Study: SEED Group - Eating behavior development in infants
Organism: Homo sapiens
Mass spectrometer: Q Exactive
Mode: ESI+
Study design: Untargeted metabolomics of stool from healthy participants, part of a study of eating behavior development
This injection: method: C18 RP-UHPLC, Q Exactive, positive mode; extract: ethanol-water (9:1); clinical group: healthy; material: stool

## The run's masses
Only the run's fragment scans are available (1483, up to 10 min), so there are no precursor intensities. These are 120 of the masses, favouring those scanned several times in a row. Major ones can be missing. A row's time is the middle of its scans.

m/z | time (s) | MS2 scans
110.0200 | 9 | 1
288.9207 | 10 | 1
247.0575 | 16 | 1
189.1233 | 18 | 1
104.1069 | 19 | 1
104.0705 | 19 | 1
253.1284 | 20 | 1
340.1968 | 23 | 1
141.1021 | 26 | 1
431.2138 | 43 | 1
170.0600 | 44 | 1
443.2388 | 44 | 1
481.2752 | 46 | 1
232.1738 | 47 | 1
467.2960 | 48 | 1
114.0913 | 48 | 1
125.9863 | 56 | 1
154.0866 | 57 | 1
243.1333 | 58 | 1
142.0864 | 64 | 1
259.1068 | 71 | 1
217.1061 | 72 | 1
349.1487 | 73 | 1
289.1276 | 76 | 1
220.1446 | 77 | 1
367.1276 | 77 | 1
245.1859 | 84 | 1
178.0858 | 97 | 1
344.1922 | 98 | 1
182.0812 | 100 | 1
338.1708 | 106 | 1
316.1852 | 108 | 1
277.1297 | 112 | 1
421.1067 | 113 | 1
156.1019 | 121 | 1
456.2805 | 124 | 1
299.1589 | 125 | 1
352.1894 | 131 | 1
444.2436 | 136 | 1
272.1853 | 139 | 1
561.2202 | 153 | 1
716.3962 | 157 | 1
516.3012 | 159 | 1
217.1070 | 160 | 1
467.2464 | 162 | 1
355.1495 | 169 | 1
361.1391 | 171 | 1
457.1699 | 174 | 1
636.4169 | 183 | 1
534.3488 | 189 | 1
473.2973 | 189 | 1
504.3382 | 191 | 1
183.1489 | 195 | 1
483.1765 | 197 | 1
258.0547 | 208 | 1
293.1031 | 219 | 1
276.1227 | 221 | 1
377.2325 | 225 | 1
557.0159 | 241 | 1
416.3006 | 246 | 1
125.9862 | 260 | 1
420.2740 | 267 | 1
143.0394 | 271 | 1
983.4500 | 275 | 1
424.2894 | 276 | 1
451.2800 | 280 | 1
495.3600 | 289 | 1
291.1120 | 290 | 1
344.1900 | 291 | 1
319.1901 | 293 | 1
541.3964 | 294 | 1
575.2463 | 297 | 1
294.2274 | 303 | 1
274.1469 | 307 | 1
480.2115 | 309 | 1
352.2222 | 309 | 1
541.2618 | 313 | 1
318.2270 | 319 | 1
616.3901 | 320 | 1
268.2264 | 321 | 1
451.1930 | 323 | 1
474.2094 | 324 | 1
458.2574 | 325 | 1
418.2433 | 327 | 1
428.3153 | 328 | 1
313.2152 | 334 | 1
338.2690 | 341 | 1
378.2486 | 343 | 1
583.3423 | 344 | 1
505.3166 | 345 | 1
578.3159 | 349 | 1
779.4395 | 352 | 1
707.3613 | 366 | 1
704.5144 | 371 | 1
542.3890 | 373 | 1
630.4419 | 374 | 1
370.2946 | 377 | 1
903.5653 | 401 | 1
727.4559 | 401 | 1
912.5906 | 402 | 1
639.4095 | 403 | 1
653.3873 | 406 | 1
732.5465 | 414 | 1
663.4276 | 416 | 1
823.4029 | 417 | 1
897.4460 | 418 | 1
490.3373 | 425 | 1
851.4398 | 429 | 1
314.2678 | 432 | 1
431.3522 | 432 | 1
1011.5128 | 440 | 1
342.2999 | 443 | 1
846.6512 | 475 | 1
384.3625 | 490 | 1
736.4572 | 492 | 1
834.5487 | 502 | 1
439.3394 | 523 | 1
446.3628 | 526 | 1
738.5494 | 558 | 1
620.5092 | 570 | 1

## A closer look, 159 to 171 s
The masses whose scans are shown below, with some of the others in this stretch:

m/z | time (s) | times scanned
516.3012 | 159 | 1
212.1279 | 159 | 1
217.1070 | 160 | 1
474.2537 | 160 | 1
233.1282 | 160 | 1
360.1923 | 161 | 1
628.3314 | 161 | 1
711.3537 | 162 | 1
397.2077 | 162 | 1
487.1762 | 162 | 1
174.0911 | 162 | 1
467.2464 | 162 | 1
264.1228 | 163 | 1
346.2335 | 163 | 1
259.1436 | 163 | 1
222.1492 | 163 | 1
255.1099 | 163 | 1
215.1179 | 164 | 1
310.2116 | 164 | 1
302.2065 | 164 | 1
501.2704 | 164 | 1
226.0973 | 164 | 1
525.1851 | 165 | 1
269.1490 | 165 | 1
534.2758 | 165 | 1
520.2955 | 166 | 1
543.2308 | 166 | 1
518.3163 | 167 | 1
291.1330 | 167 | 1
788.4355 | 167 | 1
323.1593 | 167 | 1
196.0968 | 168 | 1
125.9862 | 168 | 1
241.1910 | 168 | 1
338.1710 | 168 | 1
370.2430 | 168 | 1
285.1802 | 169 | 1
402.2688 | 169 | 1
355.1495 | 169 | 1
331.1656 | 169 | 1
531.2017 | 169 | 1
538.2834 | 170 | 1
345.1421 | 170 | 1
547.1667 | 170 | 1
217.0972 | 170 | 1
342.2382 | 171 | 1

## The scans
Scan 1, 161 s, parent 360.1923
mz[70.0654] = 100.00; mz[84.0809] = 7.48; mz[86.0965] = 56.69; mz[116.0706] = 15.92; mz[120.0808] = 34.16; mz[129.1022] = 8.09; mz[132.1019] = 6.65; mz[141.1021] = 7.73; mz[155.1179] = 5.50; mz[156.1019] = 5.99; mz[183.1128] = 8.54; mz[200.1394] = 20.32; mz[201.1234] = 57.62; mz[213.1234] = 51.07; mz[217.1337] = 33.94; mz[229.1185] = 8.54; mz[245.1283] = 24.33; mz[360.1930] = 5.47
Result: Likely Phe-Pro-Pro, NC(Cc1ccccc1)C(=O)N1CCCC1C(=O)N1CCCC1C(=O)O or a close isomer (C19H25N3O4, [M+H]+).
Peak assignments: 70.0654 = C4H8N+; 84.0809 = C5H10N+; 86.0965 = C5H12N+; 116.0706 = C5H10NO2+; 120.0808 = C8H10N+; 129.1022 = C6H13N2O+; 132.1019 = C6H14NO2+; 141.1021 = C7H13N2O+; 155.1179 = C8H15N2O+; 156.1019 = C8H14NO2+; 183.1128 = C9H15N2O2+; 200.1394 = C9H18N3O2+; 201.1234 = C9H17N2O3+; 213.1234 = C10H17N2O3+; 217.1337 = C13H17N2O+; 229.1185 = C10H17N2O4+; 245.1283 = C14H17N2O2+; 360.1930 = C19H26N3O4+ (precursor)

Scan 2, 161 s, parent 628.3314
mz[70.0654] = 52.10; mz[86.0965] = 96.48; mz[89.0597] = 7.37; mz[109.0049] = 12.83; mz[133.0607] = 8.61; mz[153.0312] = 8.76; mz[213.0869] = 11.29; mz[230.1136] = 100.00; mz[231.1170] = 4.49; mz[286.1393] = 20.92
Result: Fragments with one fitting formula: 89.0597 C4H9O2+, 86.0965 C5H12N+, 70.0654 C4H8N+. Often a marker: 86.0965 (leucine or isoleucine immonium), 70.0654 (proline immonium); isomers are possible.

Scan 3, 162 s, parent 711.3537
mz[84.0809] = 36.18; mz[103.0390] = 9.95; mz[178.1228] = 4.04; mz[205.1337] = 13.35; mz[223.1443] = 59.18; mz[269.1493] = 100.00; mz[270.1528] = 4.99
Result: Fragments with one fitting formula: 103.0390 C4H7O3+, 84.0809 C5H10N+. Often a marker: 84.0809 (lysine or pipecolate immonium); isomers are possible.

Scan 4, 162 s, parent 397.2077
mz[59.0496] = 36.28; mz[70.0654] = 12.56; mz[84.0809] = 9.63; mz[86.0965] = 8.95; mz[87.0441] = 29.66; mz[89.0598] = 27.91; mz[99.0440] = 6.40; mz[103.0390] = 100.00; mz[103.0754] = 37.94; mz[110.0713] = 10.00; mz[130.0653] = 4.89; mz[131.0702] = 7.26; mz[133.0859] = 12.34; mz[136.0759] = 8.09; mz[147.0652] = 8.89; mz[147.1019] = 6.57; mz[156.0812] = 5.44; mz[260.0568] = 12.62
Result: Ranked ion formulas (unconfirmed): C18H29N4O6+, score 0.13. Fragments with one fitting formula: 156.0812 C11H10N+, 147.1019 C7H15O3+, 136.0759 C8H10NO+, 110.0713 C5H8N3+, 103.0754 C5H11O2+, 103.0390 C4H7O3+, 89.0598 C4H9O2+, 87.0441 C4H7O2+, 86.0965 C5H12N+, 84.0809 C5H10N+, 70.0654 C4H8N+, 59.0496 C3H7O+. Often a marker: 89.0598 (polyethylene glycol unit); isomers are possible.

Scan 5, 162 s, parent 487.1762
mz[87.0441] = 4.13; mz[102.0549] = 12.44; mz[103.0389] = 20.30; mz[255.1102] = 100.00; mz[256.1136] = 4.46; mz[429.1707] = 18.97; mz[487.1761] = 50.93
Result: Fragments with one fitting formula: 103.0389 C4H7O3+, 102.0549 C4H8NO2+.

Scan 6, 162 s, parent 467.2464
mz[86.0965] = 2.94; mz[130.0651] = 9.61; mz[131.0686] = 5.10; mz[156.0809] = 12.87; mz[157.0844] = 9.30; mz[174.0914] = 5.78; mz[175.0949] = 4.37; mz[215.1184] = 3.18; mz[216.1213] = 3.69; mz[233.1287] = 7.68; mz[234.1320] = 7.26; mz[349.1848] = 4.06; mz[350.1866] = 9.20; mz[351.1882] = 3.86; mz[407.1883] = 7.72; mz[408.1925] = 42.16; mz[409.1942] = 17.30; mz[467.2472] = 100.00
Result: Ion formula probably C20H36N4NaO7+. Another ion of the same compound would help confirm this.
Peak assignments: 86.0965 = C5H12N+; 130.0651 = C9H8N+; 156.0809 = C11H10N+; 174.0914 = C11H12NO+; 175.0949 = C7H12N4Na+; 215.1184 = C13H15N2O+; 216.1213 = C8H19NNaO4+; 233.1287 = C13H17N2O2+; 349.1848 = C15H26N4NaO4+; 407.1883 = C17H28N4NaO6+ (loss of C3H8O); 467.2472 = C20H36N4NaO7+ (precursor)

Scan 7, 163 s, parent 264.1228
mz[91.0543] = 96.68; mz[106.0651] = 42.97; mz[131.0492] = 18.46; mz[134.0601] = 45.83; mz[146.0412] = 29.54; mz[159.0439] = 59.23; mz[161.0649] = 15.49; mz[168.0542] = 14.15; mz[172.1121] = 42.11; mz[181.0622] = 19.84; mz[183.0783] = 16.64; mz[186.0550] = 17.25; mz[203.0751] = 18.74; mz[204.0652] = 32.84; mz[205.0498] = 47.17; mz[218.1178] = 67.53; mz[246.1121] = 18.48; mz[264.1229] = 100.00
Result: Ion C14H18NO4+, likely [M+H]+ of C14H17NO4; structure open.
Peak assignments: 91.0543 = C7H7+; 106.0651 = C7H8N+; 131.0492 = C9H7O+; 134.0601 = C8H8NO+; 159.0439 = C10H7O2+; 172.1121 = C12H14N+ (loss of C2H4O4); 186.0550 = C11H8NO2+; 204.0652 = C11H10NO3+ (loss of C3H8O); 205.0498 = C11H9O4+ (loss of C3H9N); 218.1178 = C13H16NO2+ (loss of CH2O2); 246.1121 = C14H16NO3+ (loss of H2O); 264.1229 = C14H18NO4+ (precursor)

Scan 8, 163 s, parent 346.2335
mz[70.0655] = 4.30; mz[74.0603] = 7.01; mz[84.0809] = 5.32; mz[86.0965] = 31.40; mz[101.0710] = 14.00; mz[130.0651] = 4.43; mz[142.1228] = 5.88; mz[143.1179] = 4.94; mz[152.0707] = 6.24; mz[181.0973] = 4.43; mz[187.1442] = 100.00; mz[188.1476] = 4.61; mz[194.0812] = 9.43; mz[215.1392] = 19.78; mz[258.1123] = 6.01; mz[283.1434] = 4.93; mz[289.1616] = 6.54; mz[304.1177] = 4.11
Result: Ion C16H32N3O5+, likely [M+H]+ of C16H31N3O5; structure open. Class: Polypeptides.
Peak assignments: 70.0655 = C4H8N+; 74.0603 = C3H8NO+; 84.0809 = C5H10N+; 86.0965 = C5H12N+; 101.0710 = C4H9N2O+; 130.0651 = C9H8N+; 142.1228 = C8H16NO+; 143.1179 = C7H15N2O+; 152.0707 = C8H10NO2+; 181.0973 = C9H13N2O2+; 187.1442 = C9H19N2O2+; 215.1392 = C10H19N2O3+
Structure candidates for C16H31N3O5 [M+H]+, most likely first: 13% Thr-Ile-Ile, CCC(C)C(NC(=O)C(NC(=O)C(N)C(C)O)C(C)CC)C(=O)O; 7% Thr-Ile-Leu, CCC(C)C(NC(=O)C(N)C(C)O)C(=O)NC(CC(C)C)C(=O)O; 5% Thr-Leu-Ile, CCC(C)C(NC(=O)C(CC(C)C)NC(=O)C(N)C(C)O)C(=O)O; 75% other

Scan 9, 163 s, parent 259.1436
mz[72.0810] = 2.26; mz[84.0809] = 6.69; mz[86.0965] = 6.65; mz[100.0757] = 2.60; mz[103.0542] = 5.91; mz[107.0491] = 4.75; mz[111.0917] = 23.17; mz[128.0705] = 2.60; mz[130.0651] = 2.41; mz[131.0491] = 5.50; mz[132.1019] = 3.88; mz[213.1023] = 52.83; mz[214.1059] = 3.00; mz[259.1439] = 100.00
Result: Ion formula probably C15H19N2O2+.
Peak assignments: 72.0810 = C4H10N+; 84.0809 = C5H10N+; 86.0965 = C5H12N+; 100.0757 = C5H10NO+; 103.0542 = C8H7+; 107.0491 = C7H7O+; 111.0917 = C6H11N2+; 128.0705 = C6H10NO2+; 130.0651 = C9H8N+; 131.0491 = C9H7O+; 132.1019 = C6H14NO2+; 213.1023 = C13H13N2O+ (loss of C2H6O); 259.1439 = C15H19N2O2+ (precursor)

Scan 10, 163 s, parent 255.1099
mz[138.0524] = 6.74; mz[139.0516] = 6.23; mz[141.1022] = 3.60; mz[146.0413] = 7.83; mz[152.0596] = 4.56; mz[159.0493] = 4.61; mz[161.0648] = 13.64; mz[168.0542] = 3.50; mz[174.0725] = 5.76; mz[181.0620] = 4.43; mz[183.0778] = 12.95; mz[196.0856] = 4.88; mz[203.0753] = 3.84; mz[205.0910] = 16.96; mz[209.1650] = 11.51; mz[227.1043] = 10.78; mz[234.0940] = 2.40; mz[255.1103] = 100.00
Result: No annotation.

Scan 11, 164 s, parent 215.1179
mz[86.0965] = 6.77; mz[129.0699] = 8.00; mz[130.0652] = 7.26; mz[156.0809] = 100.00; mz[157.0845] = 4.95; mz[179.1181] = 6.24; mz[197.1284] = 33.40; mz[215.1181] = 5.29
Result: Ion C13H15N2O+, likely [M+H]+ of C13H14N2O; structure open.
Peak assignments: 129.0699 = C10H9+ (loss of C3H6N2O); 130.0652 = C9H8N+ (loss of C4H7NO); 156.0809 = C11H10N+ (loss of C2H5NO); 215.1181 = C13H15N2O+ (precursor)
Structure candidates for C13H14N2O [M+H]+, most likely first: 16% CC(=O)N1CCc2[nH]c3ccccc3c2C1; 12% 2-acetyl-1,2,3,4-tetrahydro-beta-carboline, CC(=O)N1CCc2c([nH]c3ccccc23)C1; 72% other

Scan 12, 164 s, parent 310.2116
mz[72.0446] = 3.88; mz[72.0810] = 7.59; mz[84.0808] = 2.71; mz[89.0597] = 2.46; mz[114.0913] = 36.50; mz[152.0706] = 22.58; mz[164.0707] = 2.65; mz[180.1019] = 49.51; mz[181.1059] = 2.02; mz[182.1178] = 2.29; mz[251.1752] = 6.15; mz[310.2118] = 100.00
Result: Ion formula C16H28N3O3+; adduct and structure open.
Peak assignments: 72.0446 = C3H6NO+; 72.0810 = C4H10N+; 84.0808 = C5H10N+; 114.0913 = C6H12NO+; 152.0706 = C8H10NO2+; 164.0707 = C9H10NO2+; 180.1019 = C10H14NO2+; 182.1178 = C10H16NO2+; 251.1752 = C14H23N2O2+ (loss of C2H5NO); 310.2118 = C16H28N3O3+ (precursor)

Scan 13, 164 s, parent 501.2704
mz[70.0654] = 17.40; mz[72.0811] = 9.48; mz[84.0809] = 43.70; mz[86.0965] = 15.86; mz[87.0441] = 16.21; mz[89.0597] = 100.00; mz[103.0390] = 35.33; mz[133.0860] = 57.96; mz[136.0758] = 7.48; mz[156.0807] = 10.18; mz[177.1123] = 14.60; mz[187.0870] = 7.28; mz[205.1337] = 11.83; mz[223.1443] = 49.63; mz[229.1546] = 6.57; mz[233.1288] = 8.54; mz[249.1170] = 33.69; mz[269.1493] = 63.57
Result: Ranked ion formulas (unconfirmed): C26H37N4O6+, score 0.08. Fragments with one fitting formula: 156.0807 C11H10N+, 136.0758 C8H10NO+, 103.0390 C4H7O3+, 89.0597 C4H9O2+, 87.0441 C4H7O2+, 86.0965 C5H12N+, 84.0809 C5H10N+, 72.0811 C4H10N+, 70.0654 C4H8N+. Often a marker: 89.0597 (polyethylene glycol unit), 86.0965 (leucine or isoleucine immonium), 84.0809 (lysine or pipecolate immonium); isomers are possible.

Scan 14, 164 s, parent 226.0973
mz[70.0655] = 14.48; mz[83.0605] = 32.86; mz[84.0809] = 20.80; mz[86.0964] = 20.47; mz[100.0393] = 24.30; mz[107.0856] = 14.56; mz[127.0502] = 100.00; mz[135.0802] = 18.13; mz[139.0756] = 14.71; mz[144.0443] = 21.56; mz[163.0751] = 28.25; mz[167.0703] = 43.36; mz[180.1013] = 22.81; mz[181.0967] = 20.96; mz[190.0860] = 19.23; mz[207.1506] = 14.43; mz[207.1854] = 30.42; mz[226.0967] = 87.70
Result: Ion formula probably C13H12N3O+. The call may need more than this one scan.

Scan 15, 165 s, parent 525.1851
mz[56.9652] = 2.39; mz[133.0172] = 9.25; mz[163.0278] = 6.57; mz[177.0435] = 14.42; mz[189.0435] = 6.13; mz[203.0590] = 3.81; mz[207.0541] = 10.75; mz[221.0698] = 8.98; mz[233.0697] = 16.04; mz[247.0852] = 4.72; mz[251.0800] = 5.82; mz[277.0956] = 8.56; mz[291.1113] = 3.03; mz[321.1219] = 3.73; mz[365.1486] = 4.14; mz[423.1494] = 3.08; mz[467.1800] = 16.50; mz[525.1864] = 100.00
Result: Unknown.

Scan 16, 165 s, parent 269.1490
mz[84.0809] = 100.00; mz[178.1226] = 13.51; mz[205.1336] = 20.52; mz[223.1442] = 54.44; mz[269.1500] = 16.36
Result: Ion formula C13H21N2O4+; adduct and structure open.
Peak assignments: 84.0809 = C5H10N+; 178.1226 = C11H16NO+ (loss of C2H5NO3); 205.1336 = C12H17N2O+ (loss of CH2O2 + H2O); 223.1442 = C12H19N2O2+ (loss of CH2O2); 269.1500 = C13H21N2O4+ (precursor)

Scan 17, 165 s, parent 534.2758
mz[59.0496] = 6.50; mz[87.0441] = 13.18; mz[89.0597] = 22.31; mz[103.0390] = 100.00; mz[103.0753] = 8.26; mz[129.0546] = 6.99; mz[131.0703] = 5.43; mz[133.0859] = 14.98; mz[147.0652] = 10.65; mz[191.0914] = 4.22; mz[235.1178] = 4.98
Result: Ranked ion formulas (unconfirmed): C21H44NO14+, score 0.48. Fragments with one fitting formula: 131.0703 C6H11O3+, 103.0390 C4H7O3+, 89.0597 C4H9O2+, 87.0441 C4H7O2+, 59.0496 C3H7O+. Often a marker: 89.0597 (polyethylene glycol unit); isomers are possible.

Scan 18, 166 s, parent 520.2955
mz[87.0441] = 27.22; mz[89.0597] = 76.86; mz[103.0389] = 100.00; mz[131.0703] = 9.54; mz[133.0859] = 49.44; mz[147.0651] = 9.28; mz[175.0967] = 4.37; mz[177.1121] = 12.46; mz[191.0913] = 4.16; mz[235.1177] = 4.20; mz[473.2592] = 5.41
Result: Ion C21H46NO13+, likely [M+NH4]+ of C21H42O13; structure open. This scan alone may not settle the call.
Peak assignments: 87.0441 = C4H7O2+; 89.0597 = C4H9O2+; 103.0389 = C4H7O3+; 131.0703 = C6H11O3+; 147.0651 = C6H11O4+; 175.0967 = C8H15O4+; 177.1121 = C8H17O4+; 191.0913 = C8H15O5+; 235.1177 = C10H19O6+; 473.2592 = C20H41O12+ (loss of CH5NO)

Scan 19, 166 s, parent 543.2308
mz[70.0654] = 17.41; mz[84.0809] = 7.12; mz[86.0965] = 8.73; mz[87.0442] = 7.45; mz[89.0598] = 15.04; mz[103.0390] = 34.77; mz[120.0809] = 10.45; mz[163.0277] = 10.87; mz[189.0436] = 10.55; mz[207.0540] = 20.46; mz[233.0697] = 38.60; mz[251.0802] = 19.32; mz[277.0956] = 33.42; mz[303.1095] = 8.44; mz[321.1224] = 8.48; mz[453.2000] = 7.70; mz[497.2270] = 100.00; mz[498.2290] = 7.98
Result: Ion formula probably C26H36N2NaO9+. Another ion of the same compound would help confirm this.
Peak assignments: 70.0654 = C4H8N+; 84.0809 = C5H10N+; 86.0965 = C5H12N+; 87.0442 = C4H7O2+; 89.0598 = C4H9O2+; 103.0390 = C4H7O3+; 120.0809 = C8H10N+; 207.0540 = C11H8N2NaO+; 233.0697 = C13H10N2NaO+; 277.0956 = C15H14N2NaO2+; 303.1095 = C17H16N2NaO2+; 321.1224 = C17H18N2NaO3+; 497.2270 = C25H34N2NaO7+ (loss of CH2O2)

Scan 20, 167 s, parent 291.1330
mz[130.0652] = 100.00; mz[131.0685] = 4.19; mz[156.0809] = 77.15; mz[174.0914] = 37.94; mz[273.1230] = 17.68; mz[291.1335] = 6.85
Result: Likely O=C(O)CCC(=O)NC(CO)Cc1c[nH]c2ccccc12 (C15H18N2O4, [M+H]+).
Peak assignments: 130.0652 = C9H8N+ indolylmethyl (quinolinium); 156.0809 = C11H10N+; 174.0914 = C11H12NO+ (piece *C(CO)Cc1c[nH]c2ccccc12); 273.1230 = C15H17N2O3+ (loss of H2O); 291.1335 = C15H19N2O4+ (precursor)
Structure candidates for C15H18N2O4 [M+H]+, most likely first: 81% O=C(O)CCC(=O)NC(CO)Cc1c[nH]c2ccccc12; 19% other

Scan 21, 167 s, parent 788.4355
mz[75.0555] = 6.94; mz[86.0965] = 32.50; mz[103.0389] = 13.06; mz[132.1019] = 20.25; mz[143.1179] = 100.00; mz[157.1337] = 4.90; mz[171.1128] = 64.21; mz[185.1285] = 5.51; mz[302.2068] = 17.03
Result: Fragments with one fitting formula: 143.1179 C7H15N2O+, 103.0389 C4H7O3+, 86.0965 C5H12N+, 75.0555 C2H7N2O+. Often a marker: 86.0965 (leucine or isoleucine immonium); isomers are possible.

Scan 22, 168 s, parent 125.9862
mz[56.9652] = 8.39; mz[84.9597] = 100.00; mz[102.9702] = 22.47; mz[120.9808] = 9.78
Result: Reads as calcium adduct ion (CaC3H4NO2+).

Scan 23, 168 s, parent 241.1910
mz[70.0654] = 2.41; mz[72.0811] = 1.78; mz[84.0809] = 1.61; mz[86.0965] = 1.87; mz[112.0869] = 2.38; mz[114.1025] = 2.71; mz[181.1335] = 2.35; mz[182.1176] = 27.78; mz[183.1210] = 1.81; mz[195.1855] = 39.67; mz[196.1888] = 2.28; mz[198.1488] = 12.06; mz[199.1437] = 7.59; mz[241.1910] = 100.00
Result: Ion C13H25N2O2+, likely [M+H]+ of C13H24N2O2; structure open.
Peak assignments: 70.0654 = C4H8N+; 72.0811 = C4H10N+; 84.0809 = C5H10N+; 86.0965 = C5H12N+; 181.1335 = C10H17N2O+ (loss of C3H8O); 182.1176 = C10H16NO2+ (loss of C3H9N); 195.1855 = C12H23N2+ (loss of CH2O2); 198.1488 = C11H20NO2+ (loss of C2H5N); 199.1437 = C10H19N2O2+ (loss of C3H6); 241.1910 = C13H25N2O2+ (precursor)

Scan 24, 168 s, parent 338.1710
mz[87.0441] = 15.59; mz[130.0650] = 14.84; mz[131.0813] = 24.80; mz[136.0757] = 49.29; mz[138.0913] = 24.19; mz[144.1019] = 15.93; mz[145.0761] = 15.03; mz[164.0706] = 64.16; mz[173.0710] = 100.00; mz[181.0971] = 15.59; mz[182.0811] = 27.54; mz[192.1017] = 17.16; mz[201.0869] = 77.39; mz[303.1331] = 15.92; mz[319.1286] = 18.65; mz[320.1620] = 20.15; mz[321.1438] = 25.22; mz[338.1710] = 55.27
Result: C16H24N3O5+ fits the precursor's mass; [M+H]+ of C16H23N3O5. Structure not assigned.
Peak assignments: 87.0441 = C4H7O2+; 130.0650 = C9H8N+; 131.0813 = C5H11N2O2+; 136.0757 = C8H10NO+; 138.0913 = C8H12NO+; 144.1019 = C7H14NO2+; 145.0761 = C9H9N2+; 164.0706 = C9H10NO2+; 173.0710 = C10H9N2O+; 181.0971 = C9H13N2O2+; 182.0811 = C9H12NO3+; 192.1017 = C11H14NO2+; 201.0869 = C8H13N2O4+; 303.1331 = C16H19N2O4+ (loss of H2O + NH3); 320.1620 = C16H22N3O4+ (loss of H2O); 321.1438 = C16H21N2O5+ (loss of NH3); 338.1710 = C16H24N3O5+ (precursor)

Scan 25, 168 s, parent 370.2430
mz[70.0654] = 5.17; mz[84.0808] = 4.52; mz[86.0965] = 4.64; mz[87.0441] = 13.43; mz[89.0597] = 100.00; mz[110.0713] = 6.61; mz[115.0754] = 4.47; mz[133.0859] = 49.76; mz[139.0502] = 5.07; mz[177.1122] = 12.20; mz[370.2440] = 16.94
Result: Ion C16H36NO8+, likely [M+NH4]+ of C16H32O8; structure open.
Peak assignments: 87.0441 = C4H7O2+; 89.0597 = C4H9O2+; 115.0754 = C6H11O2+; 177.1122 = C8H17O4+; 370.2440 = C16H36NO8+ (precursor)
Structure candidates, most likely first: 35% 1,4,7,10,13,16,19,22-octaoxacyclotetracosane, C1COCCOCCOCCOCCOCCOCCOCCO1 as [M+NH4]+; 4% NCCOCCOCCOCCOCCOCCOCCOCCO as [M+H]+; 61% other

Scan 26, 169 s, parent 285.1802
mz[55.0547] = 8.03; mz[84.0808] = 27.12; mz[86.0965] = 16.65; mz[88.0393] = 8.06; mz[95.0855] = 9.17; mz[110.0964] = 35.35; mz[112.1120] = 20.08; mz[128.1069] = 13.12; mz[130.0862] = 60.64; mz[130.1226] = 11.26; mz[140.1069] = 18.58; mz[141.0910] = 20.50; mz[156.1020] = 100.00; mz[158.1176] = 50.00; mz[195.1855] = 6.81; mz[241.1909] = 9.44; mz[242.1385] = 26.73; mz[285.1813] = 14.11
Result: Ion C14H25N2O4+, likely [M+H]+ of C14H24N2O4; structure open. Class: Carboxylic acids and derivatives.
Peak assignments: 55.0547 = C4H7+; 84.0808 = C5H10N+; 86.0965 = C5H12N+; 88.0393 = C3H6NO2+; 95.0855 = C7H11+; 110.0964 = C7H12N+; 112.1120 = C7H14N+; 128.1069 = C7H14NO+; 130.0862 = C6H12NO2+; 130.1226 = C7H16NO+; 140.1069 = C8H14NO+; 141.0910 = C8H13O2+; 156.1020 = C8H14NO2+; 158.1176 = C8H16NO2+; 195.1855 = C12H23N2+ (loss of C2H2O4); 241.1909 = C13H25N2O2+ (loss of CO2); 242.1385 = C12H20NO4+ (loss of C2H5N); 285.1813 = C14H25N2O4+ (precursor)

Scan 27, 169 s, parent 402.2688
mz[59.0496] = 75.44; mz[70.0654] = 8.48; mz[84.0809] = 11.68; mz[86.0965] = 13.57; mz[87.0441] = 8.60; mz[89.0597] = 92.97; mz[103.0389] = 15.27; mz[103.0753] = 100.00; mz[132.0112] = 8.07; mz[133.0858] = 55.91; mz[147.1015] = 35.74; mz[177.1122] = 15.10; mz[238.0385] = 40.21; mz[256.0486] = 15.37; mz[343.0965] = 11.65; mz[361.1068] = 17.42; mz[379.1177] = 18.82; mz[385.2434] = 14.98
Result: [M+NH4]+ of C17H36O9; best candidate, uncertain: COCCOCCOCCOCCOCCOCCOCCOCCO.
Peak assignments: 59.0496 = C3H7O+; 87.0441 = C4H7O2+; 89.0597 = C4H9O2+; 103.0389 = C4H7O3+; 103.0753 = C5H11O2+; 147.1015 = C7H15O3+; 177.1122 = C8H17O4+; 385.2434 = C17H37O9+ (loss of NH3)
Structure candidates for C17H36O9 [M+NH4]+, most likely first: 67% COCCOCCOCCOCCOCCOCCOCCOCCO; 33% other

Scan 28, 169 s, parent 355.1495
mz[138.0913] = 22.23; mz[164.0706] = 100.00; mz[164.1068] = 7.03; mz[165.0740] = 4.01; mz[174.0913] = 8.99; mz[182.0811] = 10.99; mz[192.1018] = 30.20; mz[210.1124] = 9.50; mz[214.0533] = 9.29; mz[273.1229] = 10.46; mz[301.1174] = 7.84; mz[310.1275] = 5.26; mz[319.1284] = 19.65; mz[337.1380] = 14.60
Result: Ion formula probably C16H23N2O7+.
Peak assignments: 138.0913 = C8H12NO+; 164.0706 = C9H10NO2+; 164.1068 = C10H14NO+; 174.0913 = C11H12NO+; 182.0811 = C9H12NO3+; 192.1018 = C11H14NO2+; 210.1124 = C11H16NO3+; 273.1229 = C15H17N2O3+; 301.1174 = C16H17N2O4+ (loss of 3 H2O); 310.1275 = C15H20NO6+ (loss of CH3NO); 319.1284 = C16H19N2O5+ (loss of 2 H2O); 337.1380 = C16H21N2O6+ (loss of H2O)
Structure candidates for C16H22N2O7 [M+H]+, most likely first: 15% Leptazoline D, CC1OC(c2ccccc2O)=NC1C(O)C(O)C(=O)NC(CO)CO; 85% other

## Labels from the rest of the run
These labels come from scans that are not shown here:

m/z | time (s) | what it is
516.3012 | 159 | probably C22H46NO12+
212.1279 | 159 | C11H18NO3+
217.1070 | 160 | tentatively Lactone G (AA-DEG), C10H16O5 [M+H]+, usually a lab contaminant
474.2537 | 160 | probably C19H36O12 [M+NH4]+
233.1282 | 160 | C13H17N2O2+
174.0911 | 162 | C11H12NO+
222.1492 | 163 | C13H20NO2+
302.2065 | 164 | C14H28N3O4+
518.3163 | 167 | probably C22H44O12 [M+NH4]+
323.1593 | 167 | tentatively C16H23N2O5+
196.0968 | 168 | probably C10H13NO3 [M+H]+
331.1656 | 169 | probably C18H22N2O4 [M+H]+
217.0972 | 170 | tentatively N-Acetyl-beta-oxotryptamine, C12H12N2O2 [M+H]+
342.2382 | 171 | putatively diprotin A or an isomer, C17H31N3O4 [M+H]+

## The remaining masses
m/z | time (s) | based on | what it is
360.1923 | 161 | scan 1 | likely Phe-Pro-Pro or an isomer, C19H25N3O4 [M+H]+
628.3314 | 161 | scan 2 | not assigned
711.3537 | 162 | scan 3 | not assigned
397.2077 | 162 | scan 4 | not assigned
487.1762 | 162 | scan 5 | not assigned
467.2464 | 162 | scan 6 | tentatively C20H36N4NaO7+
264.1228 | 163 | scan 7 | probably C14H17NO4 [M+H]+
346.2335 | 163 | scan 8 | probably C16H31N3O5 [M+H]+
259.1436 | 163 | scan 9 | tentatively C15H19N2O2+
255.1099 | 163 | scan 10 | not assigned
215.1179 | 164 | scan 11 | probably C13H14N2O [M+H]+
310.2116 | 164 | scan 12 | C16H28N3O3+
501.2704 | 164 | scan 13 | not assigned
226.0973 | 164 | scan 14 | tentatively C13H12N3O+
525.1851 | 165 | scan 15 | not assigned
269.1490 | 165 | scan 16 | C13H21N2O4+
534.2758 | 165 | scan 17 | not assigned
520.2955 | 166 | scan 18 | probably C21H42O13 [M+NH4]+
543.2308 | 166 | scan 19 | tentatively C26H36N2NaO9+
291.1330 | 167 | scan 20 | likely O=C(O)CCC(=O)NC(CO)Cc1c[nH]c2ccccc12, C15H18N2O4 [M+H]+
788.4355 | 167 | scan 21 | not assigned
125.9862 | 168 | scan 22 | probably a calcium adduct ion
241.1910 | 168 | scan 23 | probably C13H24N2O2 [M+H]+
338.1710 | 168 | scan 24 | probably C16H23N3O5 [M+H]+
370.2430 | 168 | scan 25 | probably C16H32O8 [M+NH4]+
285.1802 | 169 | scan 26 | probably C14H24N2O4 [M+H]+
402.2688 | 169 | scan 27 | tentatively COCCOCCOCCOCCOCCOCCOCCOCCO, C17H36O9 [M+NH4]+, usually a lab contaminant
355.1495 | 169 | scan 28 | tentatively C16H23N2O7+
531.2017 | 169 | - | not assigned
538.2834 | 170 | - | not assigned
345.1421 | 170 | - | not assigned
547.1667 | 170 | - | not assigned